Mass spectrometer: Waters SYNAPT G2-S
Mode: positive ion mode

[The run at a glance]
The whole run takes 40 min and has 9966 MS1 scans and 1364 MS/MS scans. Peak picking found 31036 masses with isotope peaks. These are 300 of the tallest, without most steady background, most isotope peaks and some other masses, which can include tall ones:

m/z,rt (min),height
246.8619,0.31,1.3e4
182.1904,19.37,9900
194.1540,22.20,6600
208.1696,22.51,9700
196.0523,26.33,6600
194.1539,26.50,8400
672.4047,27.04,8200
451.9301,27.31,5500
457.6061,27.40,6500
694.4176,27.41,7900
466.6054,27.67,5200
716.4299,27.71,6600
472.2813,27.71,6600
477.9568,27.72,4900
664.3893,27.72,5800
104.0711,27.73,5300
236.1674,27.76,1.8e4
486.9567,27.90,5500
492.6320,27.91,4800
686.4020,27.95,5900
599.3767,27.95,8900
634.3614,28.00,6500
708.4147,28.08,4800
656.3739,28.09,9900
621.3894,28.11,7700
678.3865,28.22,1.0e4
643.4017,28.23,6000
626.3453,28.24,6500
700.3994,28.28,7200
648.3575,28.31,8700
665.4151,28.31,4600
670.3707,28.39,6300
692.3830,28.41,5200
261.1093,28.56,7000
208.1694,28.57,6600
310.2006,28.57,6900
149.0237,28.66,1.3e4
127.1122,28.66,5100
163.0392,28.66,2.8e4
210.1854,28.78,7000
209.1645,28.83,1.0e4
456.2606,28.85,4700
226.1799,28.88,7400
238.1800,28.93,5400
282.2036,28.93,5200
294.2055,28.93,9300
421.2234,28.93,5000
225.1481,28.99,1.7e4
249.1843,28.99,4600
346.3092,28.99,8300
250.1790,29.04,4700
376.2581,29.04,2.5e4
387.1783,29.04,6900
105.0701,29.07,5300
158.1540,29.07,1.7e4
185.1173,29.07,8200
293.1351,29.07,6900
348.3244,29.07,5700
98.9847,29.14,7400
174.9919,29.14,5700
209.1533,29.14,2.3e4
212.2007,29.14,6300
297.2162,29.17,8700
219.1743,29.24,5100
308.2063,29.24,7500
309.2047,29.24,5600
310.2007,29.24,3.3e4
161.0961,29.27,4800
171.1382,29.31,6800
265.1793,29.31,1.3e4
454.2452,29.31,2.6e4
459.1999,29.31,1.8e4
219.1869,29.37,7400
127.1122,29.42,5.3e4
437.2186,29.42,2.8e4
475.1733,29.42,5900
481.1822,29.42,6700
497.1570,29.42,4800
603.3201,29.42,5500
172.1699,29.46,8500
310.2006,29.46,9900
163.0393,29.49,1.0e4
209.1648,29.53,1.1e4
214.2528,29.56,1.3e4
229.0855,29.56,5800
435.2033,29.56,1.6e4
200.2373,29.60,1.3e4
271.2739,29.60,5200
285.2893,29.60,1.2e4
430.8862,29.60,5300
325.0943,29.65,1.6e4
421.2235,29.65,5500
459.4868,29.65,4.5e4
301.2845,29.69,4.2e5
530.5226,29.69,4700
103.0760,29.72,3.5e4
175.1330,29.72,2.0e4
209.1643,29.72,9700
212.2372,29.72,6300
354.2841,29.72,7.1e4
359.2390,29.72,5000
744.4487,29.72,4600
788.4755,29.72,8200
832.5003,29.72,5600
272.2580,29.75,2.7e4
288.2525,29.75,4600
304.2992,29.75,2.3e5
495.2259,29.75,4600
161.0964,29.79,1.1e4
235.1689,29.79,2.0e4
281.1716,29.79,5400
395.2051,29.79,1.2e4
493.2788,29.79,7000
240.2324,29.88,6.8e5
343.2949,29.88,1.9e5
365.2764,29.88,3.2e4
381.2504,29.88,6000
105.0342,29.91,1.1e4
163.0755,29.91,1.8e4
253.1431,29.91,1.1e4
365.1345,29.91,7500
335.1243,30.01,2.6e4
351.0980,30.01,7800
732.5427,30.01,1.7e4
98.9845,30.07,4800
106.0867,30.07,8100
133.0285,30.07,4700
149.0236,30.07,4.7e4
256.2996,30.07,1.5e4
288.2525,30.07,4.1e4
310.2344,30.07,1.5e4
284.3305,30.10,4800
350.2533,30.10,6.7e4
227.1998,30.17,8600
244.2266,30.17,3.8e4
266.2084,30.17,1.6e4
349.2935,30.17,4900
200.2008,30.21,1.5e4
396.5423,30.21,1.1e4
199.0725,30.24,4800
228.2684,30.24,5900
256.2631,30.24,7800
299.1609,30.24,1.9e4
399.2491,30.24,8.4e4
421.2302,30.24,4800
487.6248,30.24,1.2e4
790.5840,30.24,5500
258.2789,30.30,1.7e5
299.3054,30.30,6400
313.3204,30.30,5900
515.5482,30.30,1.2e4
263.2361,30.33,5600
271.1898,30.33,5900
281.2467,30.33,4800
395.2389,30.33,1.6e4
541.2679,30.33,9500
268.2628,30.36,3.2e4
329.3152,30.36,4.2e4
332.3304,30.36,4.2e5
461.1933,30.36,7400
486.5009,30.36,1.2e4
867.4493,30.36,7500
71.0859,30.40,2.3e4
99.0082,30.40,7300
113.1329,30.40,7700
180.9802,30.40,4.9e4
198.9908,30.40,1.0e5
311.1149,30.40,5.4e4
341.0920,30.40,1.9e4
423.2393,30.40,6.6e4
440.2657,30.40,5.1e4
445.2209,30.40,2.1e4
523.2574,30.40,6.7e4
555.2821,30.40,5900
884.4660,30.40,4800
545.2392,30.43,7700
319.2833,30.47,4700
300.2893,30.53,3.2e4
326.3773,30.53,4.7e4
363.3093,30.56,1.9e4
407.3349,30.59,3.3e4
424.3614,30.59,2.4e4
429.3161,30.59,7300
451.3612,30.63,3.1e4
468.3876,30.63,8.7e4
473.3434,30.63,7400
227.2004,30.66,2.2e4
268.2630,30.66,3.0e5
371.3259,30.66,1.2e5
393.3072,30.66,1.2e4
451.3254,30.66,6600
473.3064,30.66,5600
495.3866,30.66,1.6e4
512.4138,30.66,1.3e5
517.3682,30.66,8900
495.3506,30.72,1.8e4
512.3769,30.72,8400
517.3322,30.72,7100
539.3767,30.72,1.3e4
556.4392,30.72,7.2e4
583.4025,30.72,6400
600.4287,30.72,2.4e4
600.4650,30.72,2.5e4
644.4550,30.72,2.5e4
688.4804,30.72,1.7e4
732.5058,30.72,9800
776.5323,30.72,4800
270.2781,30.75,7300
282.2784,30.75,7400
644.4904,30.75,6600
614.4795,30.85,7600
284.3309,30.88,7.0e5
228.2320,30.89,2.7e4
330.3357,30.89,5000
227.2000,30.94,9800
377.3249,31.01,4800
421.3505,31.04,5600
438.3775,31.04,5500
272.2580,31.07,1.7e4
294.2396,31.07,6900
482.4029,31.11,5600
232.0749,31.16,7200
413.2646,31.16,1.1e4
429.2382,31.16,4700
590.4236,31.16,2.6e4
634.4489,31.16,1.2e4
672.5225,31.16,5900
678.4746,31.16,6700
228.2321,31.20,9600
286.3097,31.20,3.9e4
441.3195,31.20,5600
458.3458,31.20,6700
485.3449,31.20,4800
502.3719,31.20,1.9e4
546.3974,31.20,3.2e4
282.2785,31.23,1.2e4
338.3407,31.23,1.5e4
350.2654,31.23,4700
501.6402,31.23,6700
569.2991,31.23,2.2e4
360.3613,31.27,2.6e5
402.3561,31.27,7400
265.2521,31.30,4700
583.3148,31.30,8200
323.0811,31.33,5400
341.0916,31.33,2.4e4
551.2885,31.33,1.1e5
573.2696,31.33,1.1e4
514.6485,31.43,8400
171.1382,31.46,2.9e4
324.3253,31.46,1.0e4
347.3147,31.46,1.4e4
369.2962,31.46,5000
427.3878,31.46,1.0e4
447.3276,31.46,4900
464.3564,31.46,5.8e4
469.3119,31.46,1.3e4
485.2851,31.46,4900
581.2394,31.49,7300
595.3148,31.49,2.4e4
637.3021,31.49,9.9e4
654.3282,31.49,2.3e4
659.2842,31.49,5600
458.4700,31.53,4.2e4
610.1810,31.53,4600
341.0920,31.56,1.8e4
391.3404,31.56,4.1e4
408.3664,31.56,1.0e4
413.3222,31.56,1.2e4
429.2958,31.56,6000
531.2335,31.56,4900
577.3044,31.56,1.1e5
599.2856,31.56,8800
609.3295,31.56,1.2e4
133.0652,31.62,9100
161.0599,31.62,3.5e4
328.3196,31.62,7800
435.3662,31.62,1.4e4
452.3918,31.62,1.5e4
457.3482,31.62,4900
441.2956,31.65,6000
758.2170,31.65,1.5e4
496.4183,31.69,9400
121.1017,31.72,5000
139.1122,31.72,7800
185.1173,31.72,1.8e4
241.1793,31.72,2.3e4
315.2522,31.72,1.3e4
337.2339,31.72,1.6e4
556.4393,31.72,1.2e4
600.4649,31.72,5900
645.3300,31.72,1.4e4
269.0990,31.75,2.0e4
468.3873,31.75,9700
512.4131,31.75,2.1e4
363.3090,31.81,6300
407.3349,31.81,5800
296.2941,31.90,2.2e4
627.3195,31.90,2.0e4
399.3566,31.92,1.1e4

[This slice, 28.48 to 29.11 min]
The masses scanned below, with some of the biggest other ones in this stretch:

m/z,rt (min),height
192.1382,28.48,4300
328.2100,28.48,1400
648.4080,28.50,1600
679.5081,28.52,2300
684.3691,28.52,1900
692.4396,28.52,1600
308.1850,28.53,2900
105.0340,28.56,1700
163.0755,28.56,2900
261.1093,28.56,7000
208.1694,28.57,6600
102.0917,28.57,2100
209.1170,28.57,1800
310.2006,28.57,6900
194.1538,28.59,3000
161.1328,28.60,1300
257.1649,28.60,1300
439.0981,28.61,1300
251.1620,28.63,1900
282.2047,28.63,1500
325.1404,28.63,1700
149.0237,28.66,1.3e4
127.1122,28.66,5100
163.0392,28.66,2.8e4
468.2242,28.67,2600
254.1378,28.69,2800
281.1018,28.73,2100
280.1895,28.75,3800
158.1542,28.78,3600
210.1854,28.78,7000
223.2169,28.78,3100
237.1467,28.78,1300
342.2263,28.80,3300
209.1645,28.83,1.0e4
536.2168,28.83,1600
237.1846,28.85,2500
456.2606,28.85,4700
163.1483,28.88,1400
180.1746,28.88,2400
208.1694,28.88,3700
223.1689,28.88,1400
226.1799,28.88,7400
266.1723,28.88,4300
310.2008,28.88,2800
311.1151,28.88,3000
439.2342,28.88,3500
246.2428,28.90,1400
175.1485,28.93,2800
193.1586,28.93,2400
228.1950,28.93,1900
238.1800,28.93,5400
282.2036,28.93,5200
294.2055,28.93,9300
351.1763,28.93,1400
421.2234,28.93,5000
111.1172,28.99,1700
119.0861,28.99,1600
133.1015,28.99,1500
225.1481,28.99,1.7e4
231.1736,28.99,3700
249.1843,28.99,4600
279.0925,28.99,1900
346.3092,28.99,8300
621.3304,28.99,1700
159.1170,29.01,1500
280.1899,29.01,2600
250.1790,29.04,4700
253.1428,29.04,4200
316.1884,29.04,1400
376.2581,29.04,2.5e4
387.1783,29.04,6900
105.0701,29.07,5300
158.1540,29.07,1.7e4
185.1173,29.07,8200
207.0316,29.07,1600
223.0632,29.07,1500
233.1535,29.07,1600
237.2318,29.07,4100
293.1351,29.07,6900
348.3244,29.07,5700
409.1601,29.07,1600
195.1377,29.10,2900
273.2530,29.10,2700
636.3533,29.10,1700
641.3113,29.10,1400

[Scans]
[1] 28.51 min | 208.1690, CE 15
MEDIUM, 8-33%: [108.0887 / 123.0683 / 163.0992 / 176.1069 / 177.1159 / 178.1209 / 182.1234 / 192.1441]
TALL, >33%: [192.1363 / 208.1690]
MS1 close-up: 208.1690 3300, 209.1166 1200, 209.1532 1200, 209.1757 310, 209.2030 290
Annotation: Tentative composition C13H22NO+. This spectrum alone may not be enough to confirm it.

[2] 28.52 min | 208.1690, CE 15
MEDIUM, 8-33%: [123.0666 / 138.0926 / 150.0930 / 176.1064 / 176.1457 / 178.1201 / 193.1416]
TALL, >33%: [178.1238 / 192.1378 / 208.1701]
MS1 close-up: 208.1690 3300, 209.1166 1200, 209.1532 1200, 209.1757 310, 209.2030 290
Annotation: Tentative formulas, best first: C13H22NO+ 0.56. The first would be C13H21NO as [M+H]+. Assuming C13H22NO+: peaks explained: 192.1378 C12H18NO+, 178.1238 C11H16NO+, 178.1201 C11H16NO+, 138.0926 C8H12NO+.

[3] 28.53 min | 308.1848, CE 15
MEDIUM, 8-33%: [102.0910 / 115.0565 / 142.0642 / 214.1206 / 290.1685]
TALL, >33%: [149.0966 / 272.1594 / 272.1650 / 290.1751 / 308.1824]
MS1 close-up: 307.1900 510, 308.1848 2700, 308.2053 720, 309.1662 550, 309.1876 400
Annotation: Mass differences fit H2O to 290.1751, 2 H2O to 272.1650.

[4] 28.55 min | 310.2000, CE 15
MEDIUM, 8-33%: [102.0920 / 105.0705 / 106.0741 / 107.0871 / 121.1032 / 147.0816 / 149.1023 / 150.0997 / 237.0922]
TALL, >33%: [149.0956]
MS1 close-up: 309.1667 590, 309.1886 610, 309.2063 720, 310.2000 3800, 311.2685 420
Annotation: Fragment formulas: 149.0956 C10H13O+, 147.0816 C10H11O+, 105.0705 C8H9+, 102.0920 C5H12NO+. Tentative composition C17H28NO4+. Confidence 0.58.

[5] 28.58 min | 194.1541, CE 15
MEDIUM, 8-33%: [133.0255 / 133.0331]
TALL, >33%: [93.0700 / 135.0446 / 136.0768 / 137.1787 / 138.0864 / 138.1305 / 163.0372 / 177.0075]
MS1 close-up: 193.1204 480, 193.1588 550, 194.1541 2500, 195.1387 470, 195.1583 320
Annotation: Not annotated.

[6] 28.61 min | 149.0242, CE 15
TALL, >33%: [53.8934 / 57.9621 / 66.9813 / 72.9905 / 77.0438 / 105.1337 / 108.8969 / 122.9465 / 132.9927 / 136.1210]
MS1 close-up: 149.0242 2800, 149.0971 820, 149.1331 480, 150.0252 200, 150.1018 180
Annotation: Mass differences fit C3H9NO2 to 57.9621. Low-mass fragments fit 72.9905 C2HO3+.

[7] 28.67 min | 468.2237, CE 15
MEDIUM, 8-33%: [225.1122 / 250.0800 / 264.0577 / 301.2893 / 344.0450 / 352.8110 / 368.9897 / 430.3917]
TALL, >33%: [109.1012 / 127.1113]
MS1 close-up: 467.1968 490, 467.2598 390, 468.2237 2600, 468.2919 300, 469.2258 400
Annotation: Low-mass fragments fit 109.1012 C8H13+.

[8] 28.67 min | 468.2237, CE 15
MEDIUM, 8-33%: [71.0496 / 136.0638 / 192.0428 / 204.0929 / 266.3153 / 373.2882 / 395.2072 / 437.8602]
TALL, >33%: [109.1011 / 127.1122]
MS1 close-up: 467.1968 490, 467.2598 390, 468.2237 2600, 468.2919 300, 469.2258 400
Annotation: No confident match or formula.

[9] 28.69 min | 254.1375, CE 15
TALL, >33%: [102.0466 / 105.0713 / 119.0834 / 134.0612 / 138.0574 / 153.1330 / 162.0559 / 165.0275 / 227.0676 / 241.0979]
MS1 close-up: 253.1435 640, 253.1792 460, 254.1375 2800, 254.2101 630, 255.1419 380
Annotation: Peaks explained: 134.0612 C8H8NO+, 119.0834 C9H11+, 105.0713 C8H9+. Tentative composition C13H20NO4+. Much of the strong signal is not assigned to this ion.

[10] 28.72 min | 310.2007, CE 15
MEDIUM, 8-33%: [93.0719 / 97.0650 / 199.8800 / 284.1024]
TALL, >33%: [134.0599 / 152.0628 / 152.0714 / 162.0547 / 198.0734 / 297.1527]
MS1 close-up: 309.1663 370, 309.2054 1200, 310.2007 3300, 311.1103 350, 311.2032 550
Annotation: Assigned ions: 198.0734 C9H12NO4+, 162.0547 C9H8NO2+, 152.0714 C8H10NO2+, 134.0599 C8H8NO+. Tentative composition C17H28NO4+. Confidence 0.59.

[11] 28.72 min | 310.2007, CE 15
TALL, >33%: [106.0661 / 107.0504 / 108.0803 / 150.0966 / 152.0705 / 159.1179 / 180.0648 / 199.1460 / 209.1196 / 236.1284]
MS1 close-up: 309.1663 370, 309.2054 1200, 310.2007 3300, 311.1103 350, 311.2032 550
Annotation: Fragment formulas: 236.1284 C13H18NO3+, 159.1179 C12H15+, 152.0705 C8H10NO2+, 107.0504 C7H7O+. Tentative composition C17H28NO4+. Confidence 0.85.

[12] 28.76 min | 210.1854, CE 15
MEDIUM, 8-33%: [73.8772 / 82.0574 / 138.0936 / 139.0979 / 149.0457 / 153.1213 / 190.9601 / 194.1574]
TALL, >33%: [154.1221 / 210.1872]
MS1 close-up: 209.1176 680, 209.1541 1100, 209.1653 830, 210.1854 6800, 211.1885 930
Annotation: Mass differences fit C4H8 to 154.1221.

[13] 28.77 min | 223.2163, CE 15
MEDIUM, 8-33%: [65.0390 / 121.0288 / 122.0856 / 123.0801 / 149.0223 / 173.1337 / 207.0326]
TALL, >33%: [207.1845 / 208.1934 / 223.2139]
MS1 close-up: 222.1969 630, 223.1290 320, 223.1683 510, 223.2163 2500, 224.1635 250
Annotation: Low-mass fragments fit 65.0390 C5H5+. The spectrum may be mixed.

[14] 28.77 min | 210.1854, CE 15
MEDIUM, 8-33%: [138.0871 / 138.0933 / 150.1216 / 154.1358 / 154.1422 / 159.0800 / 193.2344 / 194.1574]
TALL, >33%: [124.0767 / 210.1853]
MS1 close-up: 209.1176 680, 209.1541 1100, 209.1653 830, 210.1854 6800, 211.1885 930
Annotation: Low-mass fragments fit 124.0767 C7H10NO+.

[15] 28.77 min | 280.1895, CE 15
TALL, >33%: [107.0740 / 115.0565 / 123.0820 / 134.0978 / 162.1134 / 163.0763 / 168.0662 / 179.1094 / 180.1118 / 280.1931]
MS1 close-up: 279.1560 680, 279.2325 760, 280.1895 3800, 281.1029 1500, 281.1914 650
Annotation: Peaks explained: 168.0662 C8H10NO3+, 163.0763 C10H11O2+, 162.1134 C7H16NO3+. Tentative composition C16H26NO3+.

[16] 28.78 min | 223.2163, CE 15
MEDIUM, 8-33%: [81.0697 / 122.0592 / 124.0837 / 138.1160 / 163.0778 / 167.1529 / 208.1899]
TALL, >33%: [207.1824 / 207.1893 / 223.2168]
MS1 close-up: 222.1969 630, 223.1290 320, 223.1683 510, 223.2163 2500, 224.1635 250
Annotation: Mass differences fit C4H8 to 167.1529. The spectrum may be mixed.

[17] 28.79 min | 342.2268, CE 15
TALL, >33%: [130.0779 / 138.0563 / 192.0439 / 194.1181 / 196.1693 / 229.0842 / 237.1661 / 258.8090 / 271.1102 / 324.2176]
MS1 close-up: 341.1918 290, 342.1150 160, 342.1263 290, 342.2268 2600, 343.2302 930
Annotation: Mass differences fit H2O to 324.2176, C6H10O4 to 196.1693.

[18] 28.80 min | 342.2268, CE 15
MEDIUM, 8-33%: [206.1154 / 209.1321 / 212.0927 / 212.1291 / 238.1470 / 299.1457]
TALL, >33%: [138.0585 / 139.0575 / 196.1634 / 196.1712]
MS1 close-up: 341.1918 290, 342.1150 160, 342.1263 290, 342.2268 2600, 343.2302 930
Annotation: Mass differences fit C6H10O4 to 196.1712.

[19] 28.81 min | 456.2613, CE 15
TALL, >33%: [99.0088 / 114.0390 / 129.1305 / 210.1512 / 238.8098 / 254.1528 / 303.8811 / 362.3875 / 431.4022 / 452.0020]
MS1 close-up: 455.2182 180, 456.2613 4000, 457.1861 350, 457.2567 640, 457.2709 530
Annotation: Low-mass fragments fit 99.0088 C4H3O3+.

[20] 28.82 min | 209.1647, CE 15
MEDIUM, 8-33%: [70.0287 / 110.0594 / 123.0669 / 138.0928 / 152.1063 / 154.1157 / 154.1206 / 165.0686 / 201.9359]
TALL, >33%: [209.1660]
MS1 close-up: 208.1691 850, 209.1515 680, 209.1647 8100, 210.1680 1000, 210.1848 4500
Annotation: Low-mass fragments fit 70.0287 C3H4NO+.

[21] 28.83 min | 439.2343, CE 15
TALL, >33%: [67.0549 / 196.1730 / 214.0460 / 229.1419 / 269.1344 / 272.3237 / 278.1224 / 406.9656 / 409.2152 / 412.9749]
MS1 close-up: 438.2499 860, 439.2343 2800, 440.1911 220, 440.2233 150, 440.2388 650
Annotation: Low-mass fragments fit 67.0549 C5H7+.

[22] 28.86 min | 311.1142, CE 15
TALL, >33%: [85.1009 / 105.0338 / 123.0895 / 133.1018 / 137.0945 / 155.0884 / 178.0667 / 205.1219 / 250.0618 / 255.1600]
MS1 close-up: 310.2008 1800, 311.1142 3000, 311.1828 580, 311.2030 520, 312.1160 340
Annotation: Low-mass fragments fit 85.1009 C6H13+. The spectrum may be mixed.

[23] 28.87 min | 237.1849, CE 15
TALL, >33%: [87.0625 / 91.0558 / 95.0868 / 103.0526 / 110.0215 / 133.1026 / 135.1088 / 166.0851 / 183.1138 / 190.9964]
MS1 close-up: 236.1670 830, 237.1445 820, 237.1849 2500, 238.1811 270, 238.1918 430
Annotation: Fragments: 103.0526 C8H7+, 95.0868 C7H11+. Tentative composition C15H25O2+. Much of the strong signal is not assigned to this ion. The spectrum may be mixed.

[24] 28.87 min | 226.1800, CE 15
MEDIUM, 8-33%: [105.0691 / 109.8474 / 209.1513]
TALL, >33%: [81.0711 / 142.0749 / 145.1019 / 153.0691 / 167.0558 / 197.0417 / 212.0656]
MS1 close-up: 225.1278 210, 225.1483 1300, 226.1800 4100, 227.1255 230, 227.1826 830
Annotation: Mass differences fit NH3 to 209.1513. Fragments: 209.1513 C13H21O2+, 145.1019 C11H13+, 105.0691 C8H9+, 81.0711 C6H9+. Tentative composition C13H24NO2+. Much of the strong signal is not assigned to this ion.

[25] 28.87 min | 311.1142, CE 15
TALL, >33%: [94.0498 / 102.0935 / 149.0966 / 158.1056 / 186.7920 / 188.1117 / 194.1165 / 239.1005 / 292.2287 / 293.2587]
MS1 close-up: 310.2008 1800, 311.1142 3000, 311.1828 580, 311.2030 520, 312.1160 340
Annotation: Unknown. The spectrum may be mixed.

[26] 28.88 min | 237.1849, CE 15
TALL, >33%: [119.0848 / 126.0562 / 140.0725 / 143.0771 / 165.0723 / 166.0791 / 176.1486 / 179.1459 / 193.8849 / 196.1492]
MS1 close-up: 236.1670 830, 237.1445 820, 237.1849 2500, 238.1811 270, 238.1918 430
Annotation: Tentative composition C15H25O2+. Much of the strong signal is not assigned to this ion. The spectrum may be mixed.

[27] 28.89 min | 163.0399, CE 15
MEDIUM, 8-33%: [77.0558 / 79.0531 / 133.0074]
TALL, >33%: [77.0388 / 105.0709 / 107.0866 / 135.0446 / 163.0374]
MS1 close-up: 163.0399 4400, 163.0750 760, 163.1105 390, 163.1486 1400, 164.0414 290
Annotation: Mass differences fit CO to 135.0446, C3H2O3 to 77.0388. Fragments: 135.0446 C8H7O2+, 79.0531 C6H7+, 77.0388 C6H5+. Tentative composition C9H7O3+. Confidence 0.76.
Candidates for C9H6O3 [M+H]+, with the chance of each: 0.11 4-Methylphthalic anhydride, Cc1ccc2c(c1)C(=O)OC2=O; 0.03 5-(furan-2-yl)furan-3-carbaldehyde, O=Cc1coc(-c2ccco2)c1; 0.03 Benzene-1,3,5-tricarbaldehyde, O=Cc1cc(C=O)cc(C=O)c1; 0.83 not listed

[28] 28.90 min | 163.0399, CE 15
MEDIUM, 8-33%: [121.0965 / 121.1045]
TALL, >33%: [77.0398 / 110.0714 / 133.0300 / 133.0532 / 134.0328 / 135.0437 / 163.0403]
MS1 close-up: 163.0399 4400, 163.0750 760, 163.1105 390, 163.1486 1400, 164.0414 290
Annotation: Mass differences fit CO to 135.0437, CH2O to 133.0300, C3H2O3 to 77.0398. Tentative composition C9H7O3+. This scan alone may not settle the call.

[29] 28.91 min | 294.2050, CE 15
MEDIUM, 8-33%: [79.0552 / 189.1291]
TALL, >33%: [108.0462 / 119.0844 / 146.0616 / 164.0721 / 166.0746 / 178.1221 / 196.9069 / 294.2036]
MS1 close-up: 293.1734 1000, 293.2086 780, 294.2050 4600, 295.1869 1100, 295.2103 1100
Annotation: Tentative composition C17H28NO3+. This scan alone may not settle the call. Much of the strong signal is not assigned to this ion.

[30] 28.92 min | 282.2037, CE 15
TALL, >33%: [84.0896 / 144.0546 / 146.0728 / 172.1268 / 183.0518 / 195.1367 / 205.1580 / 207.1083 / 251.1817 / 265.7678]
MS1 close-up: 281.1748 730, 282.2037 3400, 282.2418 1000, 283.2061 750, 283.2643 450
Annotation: Unassigned.

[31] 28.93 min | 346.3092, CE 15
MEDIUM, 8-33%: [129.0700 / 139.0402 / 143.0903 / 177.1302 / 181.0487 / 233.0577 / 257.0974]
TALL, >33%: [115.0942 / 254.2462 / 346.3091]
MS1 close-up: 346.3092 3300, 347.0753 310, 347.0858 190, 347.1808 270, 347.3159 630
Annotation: Unknown.

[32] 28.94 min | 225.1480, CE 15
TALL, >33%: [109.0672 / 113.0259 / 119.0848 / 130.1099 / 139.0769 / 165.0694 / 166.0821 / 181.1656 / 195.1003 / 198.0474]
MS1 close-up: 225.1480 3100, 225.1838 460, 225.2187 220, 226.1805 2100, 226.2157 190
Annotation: Tentative composition C13H21O3+. This spectrum alone may not be enough to confirm it. Much of the strong signal is not assigned to this ion.

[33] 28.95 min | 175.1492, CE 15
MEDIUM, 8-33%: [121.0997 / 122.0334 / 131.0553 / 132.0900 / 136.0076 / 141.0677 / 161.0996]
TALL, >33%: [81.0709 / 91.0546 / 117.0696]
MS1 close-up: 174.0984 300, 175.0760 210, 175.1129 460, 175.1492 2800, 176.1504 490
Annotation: Low-mass fragments fit 81.0709 C6H9+. Tentative formulas, best first: C13H19+ 0.44.

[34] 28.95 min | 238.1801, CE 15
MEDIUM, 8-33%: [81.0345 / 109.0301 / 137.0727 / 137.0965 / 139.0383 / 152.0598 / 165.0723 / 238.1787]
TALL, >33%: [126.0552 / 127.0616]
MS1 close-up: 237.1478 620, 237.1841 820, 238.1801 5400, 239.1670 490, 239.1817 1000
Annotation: Assigned product ions: 126.0552 C6H8NO2+, 81.0345 C5H5O+. Tentative composition C14H24NO2+. Much of the strong signal is not assigned to this ion.

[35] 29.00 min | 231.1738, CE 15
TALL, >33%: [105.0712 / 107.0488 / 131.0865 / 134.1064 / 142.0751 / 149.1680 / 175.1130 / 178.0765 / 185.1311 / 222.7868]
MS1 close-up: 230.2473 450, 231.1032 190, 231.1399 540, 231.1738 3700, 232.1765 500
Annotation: Mass differences fit C2H6O to 185.1311. Tentative composition C16H23O+. Another ion of the same compound would help confirm this. Much of the strong signal is not assigned to this ion.

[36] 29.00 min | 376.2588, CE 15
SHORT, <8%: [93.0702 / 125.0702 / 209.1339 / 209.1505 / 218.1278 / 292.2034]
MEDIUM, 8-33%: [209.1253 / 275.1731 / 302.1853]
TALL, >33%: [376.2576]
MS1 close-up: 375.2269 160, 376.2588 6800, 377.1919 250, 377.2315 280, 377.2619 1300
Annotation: Tentatively CC(C)(C)C(=O)Nc1cc(NC(=O)C(C)(C)C)cc(NC(=O)C(C)(C)C)c1 (C21H33N3O3, [M+H]+). Confidence 0.64. Likely class: Benzene and substituted derivatives.
Candidates for C21H33N3O3 [M+H]+, with the chance of each: 0.64 CC(C)(C)C(=O)Nc1cc(NC(=O)C(C)(C)C)cc(NC(=O)C(C)(C)C)c1; 0.36 not listed

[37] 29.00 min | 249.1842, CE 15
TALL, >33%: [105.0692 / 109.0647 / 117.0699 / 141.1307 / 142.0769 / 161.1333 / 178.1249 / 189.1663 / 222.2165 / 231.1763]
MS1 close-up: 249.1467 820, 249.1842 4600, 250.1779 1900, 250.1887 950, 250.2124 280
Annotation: Assigned product ions: 161.1333 C12H17+, 117.0699 C9H9+, 109.0647 C7H9O+, 105.0692 C8H9+. Tentative composition C16H25O2+. Much of the strong signal is not assigned to this ion.

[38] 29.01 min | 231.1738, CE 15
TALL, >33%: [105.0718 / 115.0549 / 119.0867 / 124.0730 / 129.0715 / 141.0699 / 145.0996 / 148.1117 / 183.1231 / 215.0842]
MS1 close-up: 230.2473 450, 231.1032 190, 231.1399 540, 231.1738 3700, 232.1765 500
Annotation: Tentative composition C16H23O+. Another ion of the same compound would help confirm this. Much of the strong signal is not assigned to this ion.

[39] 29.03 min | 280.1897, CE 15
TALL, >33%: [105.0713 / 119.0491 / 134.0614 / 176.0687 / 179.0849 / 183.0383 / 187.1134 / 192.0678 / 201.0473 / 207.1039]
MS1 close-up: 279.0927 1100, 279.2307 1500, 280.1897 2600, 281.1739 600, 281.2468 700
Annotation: Unknown.

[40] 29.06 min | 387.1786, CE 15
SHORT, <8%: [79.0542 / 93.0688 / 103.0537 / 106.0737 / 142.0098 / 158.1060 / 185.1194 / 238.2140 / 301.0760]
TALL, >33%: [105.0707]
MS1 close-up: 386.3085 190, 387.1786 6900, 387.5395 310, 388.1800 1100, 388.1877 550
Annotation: Tentatively Cc1ccc(C2OC3COC(c4ccc(C)cc4)OC3C(C(O)CO)O2)cc1 (C22H26O6, [M+H]+). This scan alone may not settle the call. Confidence 0.54.
Candidates for C22H26O6 [M+H]+, with the chance of each: 0.54 Cc1ccc(C2OC3COC(c4ccc(C)cc4)OC3C(C(O)CO)O2)cc1; 0.46 not listed

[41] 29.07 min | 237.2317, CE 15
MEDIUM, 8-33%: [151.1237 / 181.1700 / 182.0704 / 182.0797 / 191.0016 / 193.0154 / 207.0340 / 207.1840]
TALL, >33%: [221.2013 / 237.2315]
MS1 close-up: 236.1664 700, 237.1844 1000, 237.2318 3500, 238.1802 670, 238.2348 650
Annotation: Mass differences fit C4H8 to 181.1700. Low-mass fragments fit 151.1237 C9H15N2+. The spectrum may be mixed.

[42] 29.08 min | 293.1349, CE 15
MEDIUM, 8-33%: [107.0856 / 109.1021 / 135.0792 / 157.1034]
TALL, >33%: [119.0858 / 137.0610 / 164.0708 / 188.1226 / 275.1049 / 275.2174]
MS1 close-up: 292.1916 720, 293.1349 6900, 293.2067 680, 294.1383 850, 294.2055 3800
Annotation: Low-mass fragments fit 109.1021 C8H13+, 107.0856 C8H11+.

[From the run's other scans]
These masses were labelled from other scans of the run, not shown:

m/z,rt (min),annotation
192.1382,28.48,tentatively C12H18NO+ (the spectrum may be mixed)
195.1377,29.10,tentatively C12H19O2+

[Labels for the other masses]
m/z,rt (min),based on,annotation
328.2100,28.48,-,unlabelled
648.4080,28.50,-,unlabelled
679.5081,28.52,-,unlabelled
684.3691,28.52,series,"probably a PEG-type polymer or detergent, in a series 44.026 Da apart in neutral mass"
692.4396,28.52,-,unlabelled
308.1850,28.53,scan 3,unlabelled
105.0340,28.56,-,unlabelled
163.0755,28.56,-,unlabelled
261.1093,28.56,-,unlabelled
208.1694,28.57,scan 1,tentatively C13H22NO+
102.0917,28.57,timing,probably an in-source fragment of the molecule that gives 310.2006 (tentatively C17H28NO4+)
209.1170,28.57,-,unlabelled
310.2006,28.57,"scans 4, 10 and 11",tentatively C17H28NO4+
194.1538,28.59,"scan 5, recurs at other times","unlabelled (perhaps background, or a peak's tail)"
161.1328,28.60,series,"probably a PEG-type polymer or detergent, in a series 44.026 Da apart in neutral mass"
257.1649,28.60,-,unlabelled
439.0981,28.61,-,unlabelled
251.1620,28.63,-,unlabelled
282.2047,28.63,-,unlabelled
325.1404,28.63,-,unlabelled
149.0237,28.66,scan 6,unlabelled
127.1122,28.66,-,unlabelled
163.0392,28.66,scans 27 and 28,tentatively C9H7O3+
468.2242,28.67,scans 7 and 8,unlabelled
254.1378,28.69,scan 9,tentatively C13H20NO4+ (the spectrum may be mixed)
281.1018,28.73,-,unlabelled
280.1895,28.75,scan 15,tentatively C16H26NO3+
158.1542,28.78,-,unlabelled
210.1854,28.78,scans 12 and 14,unlabelled
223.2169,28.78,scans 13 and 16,unlabelled
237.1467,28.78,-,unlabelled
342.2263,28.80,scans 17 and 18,unlabelled
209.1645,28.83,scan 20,unlabelled
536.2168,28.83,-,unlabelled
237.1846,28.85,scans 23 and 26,tentatively C15H25O2+ (the spectrum may be mixed)
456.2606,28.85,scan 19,unlabelled
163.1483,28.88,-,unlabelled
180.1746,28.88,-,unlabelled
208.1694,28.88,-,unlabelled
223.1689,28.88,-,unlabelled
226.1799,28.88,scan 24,tentatively C13H24NO2+ (the spectrum may be mixed)
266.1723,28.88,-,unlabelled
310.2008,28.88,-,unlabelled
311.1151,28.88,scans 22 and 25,unlabelled
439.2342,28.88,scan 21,unlabelled
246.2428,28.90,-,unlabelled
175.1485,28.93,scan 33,unlabelled
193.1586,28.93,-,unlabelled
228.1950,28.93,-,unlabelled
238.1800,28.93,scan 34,tentatively C14H24NO2+ (the spectrum may be mixed)
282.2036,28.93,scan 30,unlabelled
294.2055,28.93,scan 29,tentatively C17H28NO3+ (the spectrum may be mixed)
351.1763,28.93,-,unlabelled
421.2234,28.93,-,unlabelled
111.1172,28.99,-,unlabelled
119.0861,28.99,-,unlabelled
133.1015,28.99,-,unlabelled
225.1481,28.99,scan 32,tentatively C13H21O3+ (the spectrum may be mixed)
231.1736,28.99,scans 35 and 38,tentatively C16H23O+ (the spectrum may be mixed)
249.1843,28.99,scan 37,"tentatively C16H25O2+ (the spectrum may be mixed), in a PEG-type series, so probably a contaminant"
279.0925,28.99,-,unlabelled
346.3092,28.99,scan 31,unlabelled
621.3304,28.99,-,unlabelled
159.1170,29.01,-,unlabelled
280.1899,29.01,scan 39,unlabelled
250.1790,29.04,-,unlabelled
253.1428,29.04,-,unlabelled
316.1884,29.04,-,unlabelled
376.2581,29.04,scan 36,"tentatively CC(C)(C)C(=O)Nc1cc(NC(=O)C(C)(C)C)cc(NC(=O)C(C)(C)C)c1, C21H33N3O3 [M+H]+, usually a lab contaminant"
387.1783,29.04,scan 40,"tentatively Cc1ccc(C2OC3COC(c4ccc(C)cc4)OC3C(C(O)CO)O2)cc1, C22H26O6 [M+H]+"
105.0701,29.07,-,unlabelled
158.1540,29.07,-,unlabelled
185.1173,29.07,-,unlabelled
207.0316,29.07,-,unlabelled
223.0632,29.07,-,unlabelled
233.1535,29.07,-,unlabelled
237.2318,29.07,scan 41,unlabelled
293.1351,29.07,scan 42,unlabelled
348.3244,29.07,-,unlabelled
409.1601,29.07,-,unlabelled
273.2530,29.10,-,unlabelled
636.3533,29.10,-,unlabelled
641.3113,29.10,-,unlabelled